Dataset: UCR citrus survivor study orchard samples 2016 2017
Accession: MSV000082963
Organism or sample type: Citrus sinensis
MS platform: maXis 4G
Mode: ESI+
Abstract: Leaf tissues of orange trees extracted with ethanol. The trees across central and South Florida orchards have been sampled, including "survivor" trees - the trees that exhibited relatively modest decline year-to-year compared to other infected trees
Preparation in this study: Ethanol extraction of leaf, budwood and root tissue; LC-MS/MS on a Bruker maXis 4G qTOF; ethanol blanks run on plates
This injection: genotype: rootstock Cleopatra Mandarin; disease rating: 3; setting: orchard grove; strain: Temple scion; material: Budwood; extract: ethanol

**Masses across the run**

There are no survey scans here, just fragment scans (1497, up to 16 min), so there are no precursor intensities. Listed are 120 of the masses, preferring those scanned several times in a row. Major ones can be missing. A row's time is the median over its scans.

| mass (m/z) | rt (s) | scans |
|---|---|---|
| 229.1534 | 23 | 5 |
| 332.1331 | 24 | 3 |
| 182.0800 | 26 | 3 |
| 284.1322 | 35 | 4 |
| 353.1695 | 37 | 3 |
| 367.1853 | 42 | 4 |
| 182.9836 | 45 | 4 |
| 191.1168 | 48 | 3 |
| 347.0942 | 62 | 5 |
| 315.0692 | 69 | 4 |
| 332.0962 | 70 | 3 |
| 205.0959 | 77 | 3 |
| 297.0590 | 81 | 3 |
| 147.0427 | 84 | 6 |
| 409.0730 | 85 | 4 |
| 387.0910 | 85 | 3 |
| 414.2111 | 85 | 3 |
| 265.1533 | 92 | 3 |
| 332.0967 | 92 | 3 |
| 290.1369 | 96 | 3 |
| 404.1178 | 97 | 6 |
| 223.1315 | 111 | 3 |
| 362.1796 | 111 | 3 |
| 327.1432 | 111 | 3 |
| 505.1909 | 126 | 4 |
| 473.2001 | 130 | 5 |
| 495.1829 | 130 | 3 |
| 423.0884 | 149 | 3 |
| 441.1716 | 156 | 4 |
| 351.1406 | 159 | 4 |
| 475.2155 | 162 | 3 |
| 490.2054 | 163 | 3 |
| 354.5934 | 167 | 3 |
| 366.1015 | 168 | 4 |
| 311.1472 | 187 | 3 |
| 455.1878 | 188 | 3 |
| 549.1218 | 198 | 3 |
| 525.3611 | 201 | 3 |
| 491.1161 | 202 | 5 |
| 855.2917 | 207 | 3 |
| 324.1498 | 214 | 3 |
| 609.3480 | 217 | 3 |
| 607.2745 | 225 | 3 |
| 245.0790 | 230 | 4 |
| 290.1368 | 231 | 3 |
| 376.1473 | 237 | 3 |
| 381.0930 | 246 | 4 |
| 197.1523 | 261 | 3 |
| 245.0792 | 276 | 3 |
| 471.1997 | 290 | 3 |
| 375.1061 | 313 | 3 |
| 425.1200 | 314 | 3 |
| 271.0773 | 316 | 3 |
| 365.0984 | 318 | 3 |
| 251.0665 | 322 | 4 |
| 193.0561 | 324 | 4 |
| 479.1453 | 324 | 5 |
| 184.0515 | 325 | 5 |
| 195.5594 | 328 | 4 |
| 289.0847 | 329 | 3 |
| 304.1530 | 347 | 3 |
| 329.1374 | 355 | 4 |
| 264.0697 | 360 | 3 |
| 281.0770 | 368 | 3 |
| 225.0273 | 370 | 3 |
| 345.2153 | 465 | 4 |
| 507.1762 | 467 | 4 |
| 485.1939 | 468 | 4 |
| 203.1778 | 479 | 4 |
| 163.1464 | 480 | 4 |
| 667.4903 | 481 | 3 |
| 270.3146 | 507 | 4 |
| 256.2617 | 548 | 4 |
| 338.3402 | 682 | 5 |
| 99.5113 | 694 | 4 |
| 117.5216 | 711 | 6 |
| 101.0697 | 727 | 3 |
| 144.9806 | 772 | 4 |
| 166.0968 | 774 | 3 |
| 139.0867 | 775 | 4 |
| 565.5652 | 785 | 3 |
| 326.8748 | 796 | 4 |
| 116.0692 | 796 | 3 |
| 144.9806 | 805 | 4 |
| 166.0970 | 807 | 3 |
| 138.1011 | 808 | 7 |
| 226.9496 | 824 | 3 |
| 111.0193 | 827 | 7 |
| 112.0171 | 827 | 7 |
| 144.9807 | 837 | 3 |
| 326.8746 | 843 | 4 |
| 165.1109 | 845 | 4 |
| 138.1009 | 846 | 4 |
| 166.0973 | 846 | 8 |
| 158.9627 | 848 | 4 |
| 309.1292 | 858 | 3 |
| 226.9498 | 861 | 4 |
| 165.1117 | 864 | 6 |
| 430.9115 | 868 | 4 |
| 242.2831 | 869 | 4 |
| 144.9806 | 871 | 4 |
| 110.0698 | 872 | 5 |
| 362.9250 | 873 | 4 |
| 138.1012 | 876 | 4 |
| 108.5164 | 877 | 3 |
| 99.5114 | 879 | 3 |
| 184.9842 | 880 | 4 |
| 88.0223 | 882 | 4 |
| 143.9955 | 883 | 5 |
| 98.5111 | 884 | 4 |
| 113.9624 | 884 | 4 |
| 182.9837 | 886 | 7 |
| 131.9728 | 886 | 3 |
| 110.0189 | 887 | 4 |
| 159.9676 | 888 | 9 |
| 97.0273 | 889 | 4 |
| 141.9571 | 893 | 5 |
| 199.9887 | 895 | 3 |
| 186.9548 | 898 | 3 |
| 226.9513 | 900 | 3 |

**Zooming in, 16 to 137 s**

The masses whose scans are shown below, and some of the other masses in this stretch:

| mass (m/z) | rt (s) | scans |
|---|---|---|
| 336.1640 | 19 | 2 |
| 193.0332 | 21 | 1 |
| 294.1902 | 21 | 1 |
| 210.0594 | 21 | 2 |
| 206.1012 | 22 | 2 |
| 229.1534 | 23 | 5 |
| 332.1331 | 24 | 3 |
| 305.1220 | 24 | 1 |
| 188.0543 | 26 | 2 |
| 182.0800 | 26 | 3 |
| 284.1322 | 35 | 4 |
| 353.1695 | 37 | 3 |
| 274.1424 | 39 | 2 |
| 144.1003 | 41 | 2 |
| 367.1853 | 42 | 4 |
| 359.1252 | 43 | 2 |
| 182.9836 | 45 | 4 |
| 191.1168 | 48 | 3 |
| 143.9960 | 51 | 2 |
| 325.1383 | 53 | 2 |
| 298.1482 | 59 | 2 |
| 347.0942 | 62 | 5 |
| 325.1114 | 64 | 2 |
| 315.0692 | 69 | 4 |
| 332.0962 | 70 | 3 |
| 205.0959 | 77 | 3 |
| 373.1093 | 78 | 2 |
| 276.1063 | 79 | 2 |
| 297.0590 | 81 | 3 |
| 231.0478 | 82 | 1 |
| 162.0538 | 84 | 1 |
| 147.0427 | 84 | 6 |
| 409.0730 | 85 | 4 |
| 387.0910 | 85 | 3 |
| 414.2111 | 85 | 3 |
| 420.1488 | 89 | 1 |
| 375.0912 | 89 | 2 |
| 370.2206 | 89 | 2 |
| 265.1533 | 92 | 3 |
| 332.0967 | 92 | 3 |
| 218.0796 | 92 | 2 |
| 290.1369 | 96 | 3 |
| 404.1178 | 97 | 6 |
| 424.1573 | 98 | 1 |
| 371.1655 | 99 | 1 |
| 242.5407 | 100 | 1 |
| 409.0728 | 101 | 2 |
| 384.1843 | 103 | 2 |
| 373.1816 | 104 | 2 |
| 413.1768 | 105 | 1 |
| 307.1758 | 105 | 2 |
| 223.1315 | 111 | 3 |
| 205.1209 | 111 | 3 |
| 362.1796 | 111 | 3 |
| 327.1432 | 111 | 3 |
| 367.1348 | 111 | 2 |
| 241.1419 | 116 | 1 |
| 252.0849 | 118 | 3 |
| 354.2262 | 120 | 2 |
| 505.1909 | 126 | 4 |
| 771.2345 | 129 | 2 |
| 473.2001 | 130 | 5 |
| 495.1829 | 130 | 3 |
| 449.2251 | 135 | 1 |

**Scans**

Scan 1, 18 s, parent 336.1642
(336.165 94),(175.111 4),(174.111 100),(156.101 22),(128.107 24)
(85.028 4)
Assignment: Mass differences fit C6H10O5 to 174.111, C6H12O6 to 156.101. Likely formula C14H25NO8 ([M+H]+, ion C14H26NO8+). Estimated probability 0.86.

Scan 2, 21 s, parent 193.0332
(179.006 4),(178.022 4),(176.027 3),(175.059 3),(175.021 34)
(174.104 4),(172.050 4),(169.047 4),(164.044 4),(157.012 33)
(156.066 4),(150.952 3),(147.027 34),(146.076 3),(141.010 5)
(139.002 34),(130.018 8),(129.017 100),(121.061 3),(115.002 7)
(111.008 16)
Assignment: Mass differences fit 2 H2O to 157.012, CH2O2 to 147.027, 3 H2O to 139.002, CH2O2 + H2O to 129.017. Tentatively Citric acid, O=C(O)CC(O)(CC(=O)O)C(=O)O (C6H8O7, [M+H]+). A better scan would help confirm this. Estimated probability 0.58.
Candidates for C6H8O7 [M+H]+, with the chance of each: Citric acid, O=C(O)CC(O)(CC(=O)O)C(=O)O, p=58%; Isocitric acid, O=C(O)CC(C(=O)O)C(O)C(=O)O, p=4%; 2-(dioxiran-3-ylmethyl)-2-hydroxybutanedioic acid, O=C(O)CC(O)(CC1OO1)C(=O)O, p=3%; 3,5,6-trihydroxy-4-oxooxane-2-carboxylic acid, O=C1C(O)C(O)OC(C(=O)O)C1O, p=3%; 1-hydroxypropane-1,1,3-tricarboxylic acid, O=C(O)CCC(O)(C(=O)O)C(=O)O, p=3%; not listed, p=29%

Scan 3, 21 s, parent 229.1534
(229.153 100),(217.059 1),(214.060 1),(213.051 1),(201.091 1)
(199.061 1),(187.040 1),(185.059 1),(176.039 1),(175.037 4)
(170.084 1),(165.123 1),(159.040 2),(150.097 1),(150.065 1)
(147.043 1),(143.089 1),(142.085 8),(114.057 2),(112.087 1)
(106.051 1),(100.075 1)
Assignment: Ion formula probably C11H21N2O3+. A better scan would help confirm this.

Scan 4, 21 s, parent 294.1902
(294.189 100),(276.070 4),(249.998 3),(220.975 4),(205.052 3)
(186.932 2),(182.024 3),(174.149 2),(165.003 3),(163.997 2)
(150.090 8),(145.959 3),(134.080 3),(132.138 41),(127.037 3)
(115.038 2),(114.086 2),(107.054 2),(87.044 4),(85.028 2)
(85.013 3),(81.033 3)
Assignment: Mass differences fit C6H10O5 to 132.138. Low-mass fragments fit 134.080 C5H12NO3+, 132.138 C7H18NO+, 87.044 C4H7O2+. Tentative formulas, best first: C13H28NO6+ 0.35.

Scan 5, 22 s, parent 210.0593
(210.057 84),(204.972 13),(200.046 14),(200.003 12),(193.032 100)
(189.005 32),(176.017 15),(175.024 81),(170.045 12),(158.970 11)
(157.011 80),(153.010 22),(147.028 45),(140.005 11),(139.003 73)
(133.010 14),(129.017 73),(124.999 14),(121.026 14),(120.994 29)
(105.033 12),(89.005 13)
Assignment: Elutes with scan 2, and the two masses fit one molecule, C6H8O7, as [M+H]+ there and [M+NH4]+ here. From this scan alone: Mass differences fit NH3 to 193.032.

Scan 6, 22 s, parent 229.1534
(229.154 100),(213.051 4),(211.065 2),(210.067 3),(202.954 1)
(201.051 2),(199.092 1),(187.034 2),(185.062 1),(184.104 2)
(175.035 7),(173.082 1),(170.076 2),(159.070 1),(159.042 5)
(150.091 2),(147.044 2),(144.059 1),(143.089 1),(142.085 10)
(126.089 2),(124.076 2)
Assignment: Ion formula probably C11H21N2O3+. A better scan would help confirm this.

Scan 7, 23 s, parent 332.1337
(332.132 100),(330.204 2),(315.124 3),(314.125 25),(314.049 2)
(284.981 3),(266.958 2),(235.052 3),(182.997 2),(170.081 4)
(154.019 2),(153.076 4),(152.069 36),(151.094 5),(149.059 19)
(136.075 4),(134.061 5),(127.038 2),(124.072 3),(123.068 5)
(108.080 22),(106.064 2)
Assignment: Mass differences fit H2O to 314.125, C6H10O5 to 170.081, C6H12O6 to 152.069. Tentatively Pyridoxine + O-Hex, Cc1ncc(COC2OC(CO)C(O)C(O)C2O)c(CO)c1O or a related isomer (C14H21NO8, [M+H]+). Estimated probability 0.52.

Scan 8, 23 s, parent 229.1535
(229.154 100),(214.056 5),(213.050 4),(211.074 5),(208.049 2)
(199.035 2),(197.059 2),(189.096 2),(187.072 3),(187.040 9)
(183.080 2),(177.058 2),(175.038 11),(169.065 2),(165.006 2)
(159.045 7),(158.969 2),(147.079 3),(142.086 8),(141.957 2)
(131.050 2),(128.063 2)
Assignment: Ion formula probably C11H21N2O3+. A better scan would help confirm this.

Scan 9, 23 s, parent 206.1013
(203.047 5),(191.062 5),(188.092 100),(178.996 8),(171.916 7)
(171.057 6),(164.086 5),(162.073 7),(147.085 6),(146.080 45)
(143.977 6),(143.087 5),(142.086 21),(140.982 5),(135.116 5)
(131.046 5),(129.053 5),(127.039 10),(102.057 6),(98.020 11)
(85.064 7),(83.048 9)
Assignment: Mass differences fit H2O to 188.092, C2H4O2 to 146.080, CH2O2 + H2O to 142.086. Composition C8H16NO5+; not identified further. A better scan would help confirm this. Estimated probability 0.96.

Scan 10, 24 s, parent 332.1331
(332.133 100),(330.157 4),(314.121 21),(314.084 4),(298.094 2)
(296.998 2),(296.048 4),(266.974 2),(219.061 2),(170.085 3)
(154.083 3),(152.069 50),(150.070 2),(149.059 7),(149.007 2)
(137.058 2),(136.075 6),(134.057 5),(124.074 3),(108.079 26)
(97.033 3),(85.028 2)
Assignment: Mass differences fit H2O to 314.121, C6H12O6 to 152.069. Tentatively Pyridoxine + O-Hex, Cc1ncc(COC2OC(CO)C(O)C(O)C2O)c(CO)c1O or a related isomer (C14H21NO8, [M+H]+). Estimated probability 0.64. Class: Pyridines and derivatives.
Candidates for C14H21NO8 [M+H]+, with the chance of each: Pyridoxine + O-Hex, Cc1ncc(COC2OC(CO)C(O)C(O)C2O)c(CO)c1O, p=23%; Cc1ncc(COCC2OC(O)C(O)C(O)C2O)c(CO)c1O, p=6%; Cc1ncc(COC2(CO)OC(CO)C(O)C2O)c(CO)c1O, p=4%; not listed, p=67%

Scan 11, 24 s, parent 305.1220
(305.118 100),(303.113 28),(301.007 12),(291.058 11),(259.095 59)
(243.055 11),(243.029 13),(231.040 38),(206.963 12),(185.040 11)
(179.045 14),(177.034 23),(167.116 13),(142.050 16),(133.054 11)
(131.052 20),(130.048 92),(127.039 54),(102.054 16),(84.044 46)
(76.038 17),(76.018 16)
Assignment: Low-mass fragments fit 142.050 C6H8NO3+, 102.054 C4H8NO2+, 84.044 C4H6NO+, 76.038 C2H6NO2+. Commonly read as 84.044 (glutamate or glutamine fragment), though other structures fit.

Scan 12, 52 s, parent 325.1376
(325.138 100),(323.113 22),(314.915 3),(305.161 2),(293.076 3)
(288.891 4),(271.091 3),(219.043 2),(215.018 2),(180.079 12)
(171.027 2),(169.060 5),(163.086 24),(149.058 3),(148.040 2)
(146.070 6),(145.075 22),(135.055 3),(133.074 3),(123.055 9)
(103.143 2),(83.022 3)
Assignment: Mass differences fit C6H10O5 to 163.086, C6H12O6 to 145.075.

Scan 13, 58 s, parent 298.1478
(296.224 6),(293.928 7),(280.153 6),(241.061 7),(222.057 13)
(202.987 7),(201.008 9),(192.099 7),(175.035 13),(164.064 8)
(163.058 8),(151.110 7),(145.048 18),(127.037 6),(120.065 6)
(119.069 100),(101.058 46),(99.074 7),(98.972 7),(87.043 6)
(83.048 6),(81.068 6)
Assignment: Low-mass fragments fit 120.065 C4H10NO3+, 119.069 C5H11O3+, 87.043 C4H7O2+.

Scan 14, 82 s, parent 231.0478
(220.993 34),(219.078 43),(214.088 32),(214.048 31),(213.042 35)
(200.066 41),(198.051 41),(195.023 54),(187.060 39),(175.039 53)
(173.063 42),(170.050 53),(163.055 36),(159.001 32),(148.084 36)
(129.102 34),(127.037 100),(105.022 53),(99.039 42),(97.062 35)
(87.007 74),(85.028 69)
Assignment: Low-mass fragments fit 87.007 C3H3O3+, 85.028 C4H5O2+.

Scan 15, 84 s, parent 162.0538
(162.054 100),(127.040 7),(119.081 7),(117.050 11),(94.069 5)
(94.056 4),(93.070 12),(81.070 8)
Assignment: Ion formula probably C9H8NO2+. A better scan would help confirm this.

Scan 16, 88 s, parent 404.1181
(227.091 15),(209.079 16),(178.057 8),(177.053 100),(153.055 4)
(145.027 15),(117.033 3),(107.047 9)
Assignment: Composition C16H22NO11+; not identified further. This ion alone may not settle the call. Estimated probability 0.94.

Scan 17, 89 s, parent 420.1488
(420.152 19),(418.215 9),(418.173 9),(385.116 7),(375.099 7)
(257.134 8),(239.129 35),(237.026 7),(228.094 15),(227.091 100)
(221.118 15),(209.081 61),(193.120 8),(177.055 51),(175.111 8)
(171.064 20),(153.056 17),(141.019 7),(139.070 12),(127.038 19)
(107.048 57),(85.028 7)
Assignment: Likely formula C17H22O11 ([M+NH4]+, ion C17H26NO11+). Estimated probability 0.90.

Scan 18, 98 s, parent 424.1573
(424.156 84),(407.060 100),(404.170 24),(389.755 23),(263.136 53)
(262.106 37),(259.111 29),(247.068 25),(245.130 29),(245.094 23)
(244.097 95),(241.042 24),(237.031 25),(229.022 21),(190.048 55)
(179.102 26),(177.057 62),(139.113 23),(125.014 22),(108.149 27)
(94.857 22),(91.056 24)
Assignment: Mass differences fit C6H10O5 to 262.106.

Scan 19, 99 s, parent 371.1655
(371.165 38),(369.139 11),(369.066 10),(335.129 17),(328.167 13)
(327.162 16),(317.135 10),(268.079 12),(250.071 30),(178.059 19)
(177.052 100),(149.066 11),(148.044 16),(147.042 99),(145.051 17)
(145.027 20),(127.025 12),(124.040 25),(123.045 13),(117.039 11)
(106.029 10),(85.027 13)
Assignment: Mass differences fit 3 H2O to 317.135. Low-mass fragments fit 123.045 C7H7O2+.

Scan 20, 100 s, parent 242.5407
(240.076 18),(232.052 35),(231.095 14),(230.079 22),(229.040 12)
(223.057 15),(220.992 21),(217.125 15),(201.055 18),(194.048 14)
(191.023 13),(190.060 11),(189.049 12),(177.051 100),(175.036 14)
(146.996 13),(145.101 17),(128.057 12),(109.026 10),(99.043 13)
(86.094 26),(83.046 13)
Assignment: No confident match or formula.

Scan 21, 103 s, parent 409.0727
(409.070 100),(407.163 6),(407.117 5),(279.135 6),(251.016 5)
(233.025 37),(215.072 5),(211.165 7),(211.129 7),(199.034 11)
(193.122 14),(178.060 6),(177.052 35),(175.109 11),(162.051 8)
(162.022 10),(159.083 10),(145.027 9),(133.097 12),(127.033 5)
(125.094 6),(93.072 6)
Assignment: Likely O-Feruloylgalactaric acid, COc1cc(C=CC(=O)OC(C(=O)O)C(O)C(O)C(O)C(=O)O)ccc1O or a close isomer (C16H18O11, [M+Na]+). A better scan would help confirm this. Estimated probability 0.85.
Candidates for C16H18O11 [M+Na]+, with the chance of each: O-Feruloylgalactaric acid, COc1cc(C=CC(=O)OC(C(=O)O)C(O)C(O)C(O)C(=O)O)ccc1O, p=47%; not listed, p=53%

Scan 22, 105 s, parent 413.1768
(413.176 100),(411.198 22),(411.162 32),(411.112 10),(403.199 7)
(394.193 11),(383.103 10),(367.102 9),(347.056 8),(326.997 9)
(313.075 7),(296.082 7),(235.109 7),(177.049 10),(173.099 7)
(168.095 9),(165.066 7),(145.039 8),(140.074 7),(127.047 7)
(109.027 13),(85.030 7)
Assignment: Low-mass fragments fit 85.030 C4H5O2+.

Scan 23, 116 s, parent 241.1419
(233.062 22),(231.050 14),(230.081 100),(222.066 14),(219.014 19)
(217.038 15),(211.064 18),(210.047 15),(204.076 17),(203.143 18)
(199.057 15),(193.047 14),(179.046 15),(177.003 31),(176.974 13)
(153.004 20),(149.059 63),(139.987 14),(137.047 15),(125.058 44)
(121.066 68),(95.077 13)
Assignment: Ion formula probably C13H21O4+. This ion alone may not settle the call. Much of the strong signal is not assigned to this ion.

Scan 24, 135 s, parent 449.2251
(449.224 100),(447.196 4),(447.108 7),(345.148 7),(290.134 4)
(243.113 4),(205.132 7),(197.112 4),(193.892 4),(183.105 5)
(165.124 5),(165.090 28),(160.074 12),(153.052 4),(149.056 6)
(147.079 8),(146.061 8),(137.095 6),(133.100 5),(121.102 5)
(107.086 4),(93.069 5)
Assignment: Low-mass fragments fit 121.102 C9H13+, 107.086 C8H11+.

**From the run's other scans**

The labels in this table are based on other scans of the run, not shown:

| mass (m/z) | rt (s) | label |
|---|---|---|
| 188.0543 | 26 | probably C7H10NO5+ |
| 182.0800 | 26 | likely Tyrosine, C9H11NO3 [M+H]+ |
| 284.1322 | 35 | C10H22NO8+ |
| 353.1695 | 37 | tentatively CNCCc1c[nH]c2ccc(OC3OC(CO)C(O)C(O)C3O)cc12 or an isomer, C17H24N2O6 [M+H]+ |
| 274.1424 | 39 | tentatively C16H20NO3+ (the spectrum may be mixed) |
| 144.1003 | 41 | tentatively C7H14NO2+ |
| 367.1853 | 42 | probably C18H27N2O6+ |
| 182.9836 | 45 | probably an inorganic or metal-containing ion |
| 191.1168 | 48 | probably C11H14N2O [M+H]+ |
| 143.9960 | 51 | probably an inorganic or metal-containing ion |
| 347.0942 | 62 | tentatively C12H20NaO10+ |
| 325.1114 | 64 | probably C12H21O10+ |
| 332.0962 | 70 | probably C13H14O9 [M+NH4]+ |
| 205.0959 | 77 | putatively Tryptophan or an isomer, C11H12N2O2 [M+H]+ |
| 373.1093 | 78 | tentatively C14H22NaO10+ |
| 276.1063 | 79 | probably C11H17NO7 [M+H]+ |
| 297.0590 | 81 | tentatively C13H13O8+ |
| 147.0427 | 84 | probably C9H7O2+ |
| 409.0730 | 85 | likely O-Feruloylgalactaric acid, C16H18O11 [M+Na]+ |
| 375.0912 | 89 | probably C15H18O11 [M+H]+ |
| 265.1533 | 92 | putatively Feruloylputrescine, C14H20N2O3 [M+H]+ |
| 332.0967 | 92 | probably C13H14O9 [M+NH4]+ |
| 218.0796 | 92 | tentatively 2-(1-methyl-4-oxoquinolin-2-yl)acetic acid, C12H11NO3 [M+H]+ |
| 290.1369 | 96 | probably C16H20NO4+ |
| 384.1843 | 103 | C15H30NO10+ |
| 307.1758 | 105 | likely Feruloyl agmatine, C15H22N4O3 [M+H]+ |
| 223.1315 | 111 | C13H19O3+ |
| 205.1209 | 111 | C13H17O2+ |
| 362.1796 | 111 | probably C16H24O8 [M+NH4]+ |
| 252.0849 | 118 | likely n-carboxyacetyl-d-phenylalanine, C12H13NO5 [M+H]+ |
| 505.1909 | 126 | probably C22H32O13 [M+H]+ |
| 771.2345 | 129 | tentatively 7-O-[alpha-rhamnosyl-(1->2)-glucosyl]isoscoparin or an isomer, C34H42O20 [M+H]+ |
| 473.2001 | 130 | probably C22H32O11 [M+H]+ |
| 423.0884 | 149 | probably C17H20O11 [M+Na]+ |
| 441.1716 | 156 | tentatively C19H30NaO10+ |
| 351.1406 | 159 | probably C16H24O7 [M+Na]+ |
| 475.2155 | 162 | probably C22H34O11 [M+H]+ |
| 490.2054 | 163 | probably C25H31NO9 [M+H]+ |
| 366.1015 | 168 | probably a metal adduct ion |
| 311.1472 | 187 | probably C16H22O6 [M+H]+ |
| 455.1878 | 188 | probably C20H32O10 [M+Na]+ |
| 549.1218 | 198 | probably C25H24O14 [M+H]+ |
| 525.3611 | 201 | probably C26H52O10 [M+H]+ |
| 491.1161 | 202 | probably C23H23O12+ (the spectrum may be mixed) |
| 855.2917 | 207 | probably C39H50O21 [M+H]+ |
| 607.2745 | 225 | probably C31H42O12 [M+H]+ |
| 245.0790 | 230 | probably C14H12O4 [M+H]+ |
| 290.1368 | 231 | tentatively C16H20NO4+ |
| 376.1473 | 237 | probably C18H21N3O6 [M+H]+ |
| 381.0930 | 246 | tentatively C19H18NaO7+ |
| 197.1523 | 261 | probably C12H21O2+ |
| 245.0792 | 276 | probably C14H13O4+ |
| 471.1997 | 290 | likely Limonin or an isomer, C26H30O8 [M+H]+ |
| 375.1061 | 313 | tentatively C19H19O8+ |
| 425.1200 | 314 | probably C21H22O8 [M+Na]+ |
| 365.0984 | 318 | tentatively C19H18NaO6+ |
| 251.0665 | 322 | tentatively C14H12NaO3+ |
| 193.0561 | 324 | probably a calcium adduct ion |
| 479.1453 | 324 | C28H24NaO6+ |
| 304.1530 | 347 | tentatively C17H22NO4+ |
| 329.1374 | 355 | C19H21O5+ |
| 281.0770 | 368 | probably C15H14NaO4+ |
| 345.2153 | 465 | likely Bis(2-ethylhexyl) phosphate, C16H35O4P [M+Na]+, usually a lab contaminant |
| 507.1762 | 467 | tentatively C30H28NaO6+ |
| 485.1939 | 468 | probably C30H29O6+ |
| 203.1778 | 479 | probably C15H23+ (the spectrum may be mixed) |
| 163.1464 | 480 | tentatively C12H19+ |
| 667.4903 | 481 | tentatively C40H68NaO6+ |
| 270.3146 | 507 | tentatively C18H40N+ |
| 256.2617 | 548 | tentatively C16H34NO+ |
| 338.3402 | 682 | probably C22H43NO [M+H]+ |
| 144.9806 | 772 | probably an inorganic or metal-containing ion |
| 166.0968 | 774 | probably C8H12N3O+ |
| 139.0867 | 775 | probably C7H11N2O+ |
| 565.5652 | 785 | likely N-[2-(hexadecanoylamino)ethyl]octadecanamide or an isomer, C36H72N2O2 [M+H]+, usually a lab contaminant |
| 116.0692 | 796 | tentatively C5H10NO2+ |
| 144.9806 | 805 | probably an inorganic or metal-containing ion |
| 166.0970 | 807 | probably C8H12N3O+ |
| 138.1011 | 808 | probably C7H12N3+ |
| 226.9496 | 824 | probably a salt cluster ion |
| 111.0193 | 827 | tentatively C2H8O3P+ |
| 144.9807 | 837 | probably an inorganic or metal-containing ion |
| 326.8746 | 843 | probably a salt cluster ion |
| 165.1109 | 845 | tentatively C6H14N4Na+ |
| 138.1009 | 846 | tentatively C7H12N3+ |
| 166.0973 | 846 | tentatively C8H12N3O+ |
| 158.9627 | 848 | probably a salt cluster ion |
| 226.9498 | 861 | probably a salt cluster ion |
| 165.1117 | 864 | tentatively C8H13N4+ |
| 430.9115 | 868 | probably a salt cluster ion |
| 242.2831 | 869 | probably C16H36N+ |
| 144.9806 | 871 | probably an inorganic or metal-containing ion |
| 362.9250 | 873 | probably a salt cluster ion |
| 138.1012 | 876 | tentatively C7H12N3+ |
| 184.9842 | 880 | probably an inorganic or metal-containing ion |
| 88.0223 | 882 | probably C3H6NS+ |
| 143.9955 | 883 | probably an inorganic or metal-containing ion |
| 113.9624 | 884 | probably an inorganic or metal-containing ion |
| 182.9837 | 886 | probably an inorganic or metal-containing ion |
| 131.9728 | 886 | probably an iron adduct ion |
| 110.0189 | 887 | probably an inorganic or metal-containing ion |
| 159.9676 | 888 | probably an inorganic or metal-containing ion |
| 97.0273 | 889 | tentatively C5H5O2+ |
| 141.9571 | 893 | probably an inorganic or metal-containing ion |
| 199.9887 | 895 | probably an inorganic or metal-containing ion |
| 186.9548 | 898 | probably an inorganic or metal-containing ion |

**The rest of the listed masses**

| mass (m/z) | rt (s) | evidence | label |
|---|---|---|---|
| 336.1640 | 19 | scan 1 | probably C14H25NO8 [M+H]+ |
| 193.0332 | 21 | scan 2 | tentatively Citric acid, C6H8O7 [M+H]+ |
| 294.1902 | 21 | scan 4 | unknown |
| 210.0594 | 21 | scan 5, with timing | probably [M+NH4]+ of the molecule that gives 193.0332 (tentatively Citric acid) |
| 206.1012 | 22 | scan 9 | probably C8H16NO5+ |
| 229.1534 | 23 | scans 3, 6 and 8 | tentatively C11H21N2O3+ |
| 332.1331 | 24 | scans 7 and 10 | tentatively Pyridoxine + O-Hex or an isomer, C14H21NO8 [M+H]+ |
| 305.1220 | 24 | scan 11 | unknown |
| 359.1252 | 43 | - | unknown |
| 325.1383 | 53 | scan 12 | unknown |
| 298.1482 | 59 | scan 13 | unknown |
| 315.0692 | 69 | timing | probably [M+H]+ of the molecule that gives 332.0962 (C13H14O9) |
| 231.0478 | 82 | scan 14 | unknown |
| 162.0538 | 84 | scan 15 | tentatively C9H8NO2+ |
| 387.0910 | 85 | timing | probably [M+H]+ of the molecule that gives 409.0730 (likely O-Feruloylgalactaric acid) |
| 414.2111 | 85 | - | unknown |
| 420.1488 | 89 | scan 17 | probably C17H22O11 [M+NH4]+ |
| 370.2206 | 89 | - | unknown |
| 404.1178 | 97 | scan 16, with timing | probably [M+NH4]+ of the molecule that gives 409.0728 (likely O-Feruloylgalactaric acid or an isomer) |
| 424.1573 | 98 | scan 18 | unknown |
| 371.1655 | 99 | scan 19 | unknown |
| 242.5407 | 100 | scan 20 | unknown |
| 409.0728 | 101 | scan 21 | likely O-Feruloylgalactaric acid or an isomer, C16H18O11 [M+Na]+ |
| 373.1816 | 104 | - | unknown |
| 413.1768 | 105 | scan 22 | unknown |
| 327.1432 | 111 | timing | probably [M+H-H2O]+ of the molecule that gives 362.1796 (C16H24O8) |
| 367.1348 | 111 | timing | probably [M+Na]+ of the molecule that gives 362.1796 (C16H24O8) |
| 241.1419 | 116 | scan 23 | tentatively C13H21O4+ (the spectrum may be mixed) |
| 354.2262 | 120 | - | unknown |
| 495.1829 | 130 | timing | probably [M+Na]+ of the molecule that gives 473.2001 (C22H32O11) |
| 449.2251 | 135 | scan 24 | unknown |
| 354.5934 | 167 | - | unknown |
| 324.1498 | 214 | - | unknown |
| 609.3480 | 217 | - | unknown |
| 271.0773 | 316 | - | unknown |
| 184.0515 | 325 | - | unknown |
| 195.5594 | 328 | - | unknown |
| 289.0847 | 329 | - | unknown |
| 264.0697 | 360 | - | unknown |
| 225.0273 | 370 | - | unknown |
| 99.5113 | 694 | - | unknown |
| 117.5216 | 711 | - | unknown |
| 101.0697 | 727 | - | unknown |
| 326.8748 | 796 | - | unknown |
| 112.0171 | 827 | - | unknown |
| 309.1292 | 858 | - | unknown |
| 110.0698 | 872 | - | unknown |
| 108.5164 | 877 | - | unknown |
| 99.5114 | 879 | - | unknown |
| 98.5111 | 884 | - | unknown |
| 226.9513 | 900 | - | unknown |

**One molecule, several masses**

- At 21 s, 2 masses probably come from one molecule, tentatively Citric acid (C6H8O7): 193.0332 [M+H]+ and 210.0594 [M+NH4]+.
- At 70 s, 2 masses probably come from one molecule, C13H14O9: 332.0962 [M+NH4]+ and 315.0692 [M+H]+.
- At 85 s, 2 masses probably come from one molecule, likely O-Feruloylgalactaric acid (C16H18O11): 409.0730 [M+Na]+ and 387.0910 [M+H]+.
- At 101 s, 2 masses probably come from one molecule, likely O-Feruloylgalactaric acid or an isomer (C16H18O11): 409.0728 [M+Na]+ and 404.1178 [M+NH4]+.
- At 111 s, 3 masses probably come from one molecule, C16H24O8: 362.1796 [M+NH4]+, 367.1348 [M+Na]+ and 327.1432 [M+H-H2O]+.
- At 130 s, 2 masses probably come from one molecule, C22H32O11: 473.2001 [M+H]+ and 495.1829 [M+Na]+.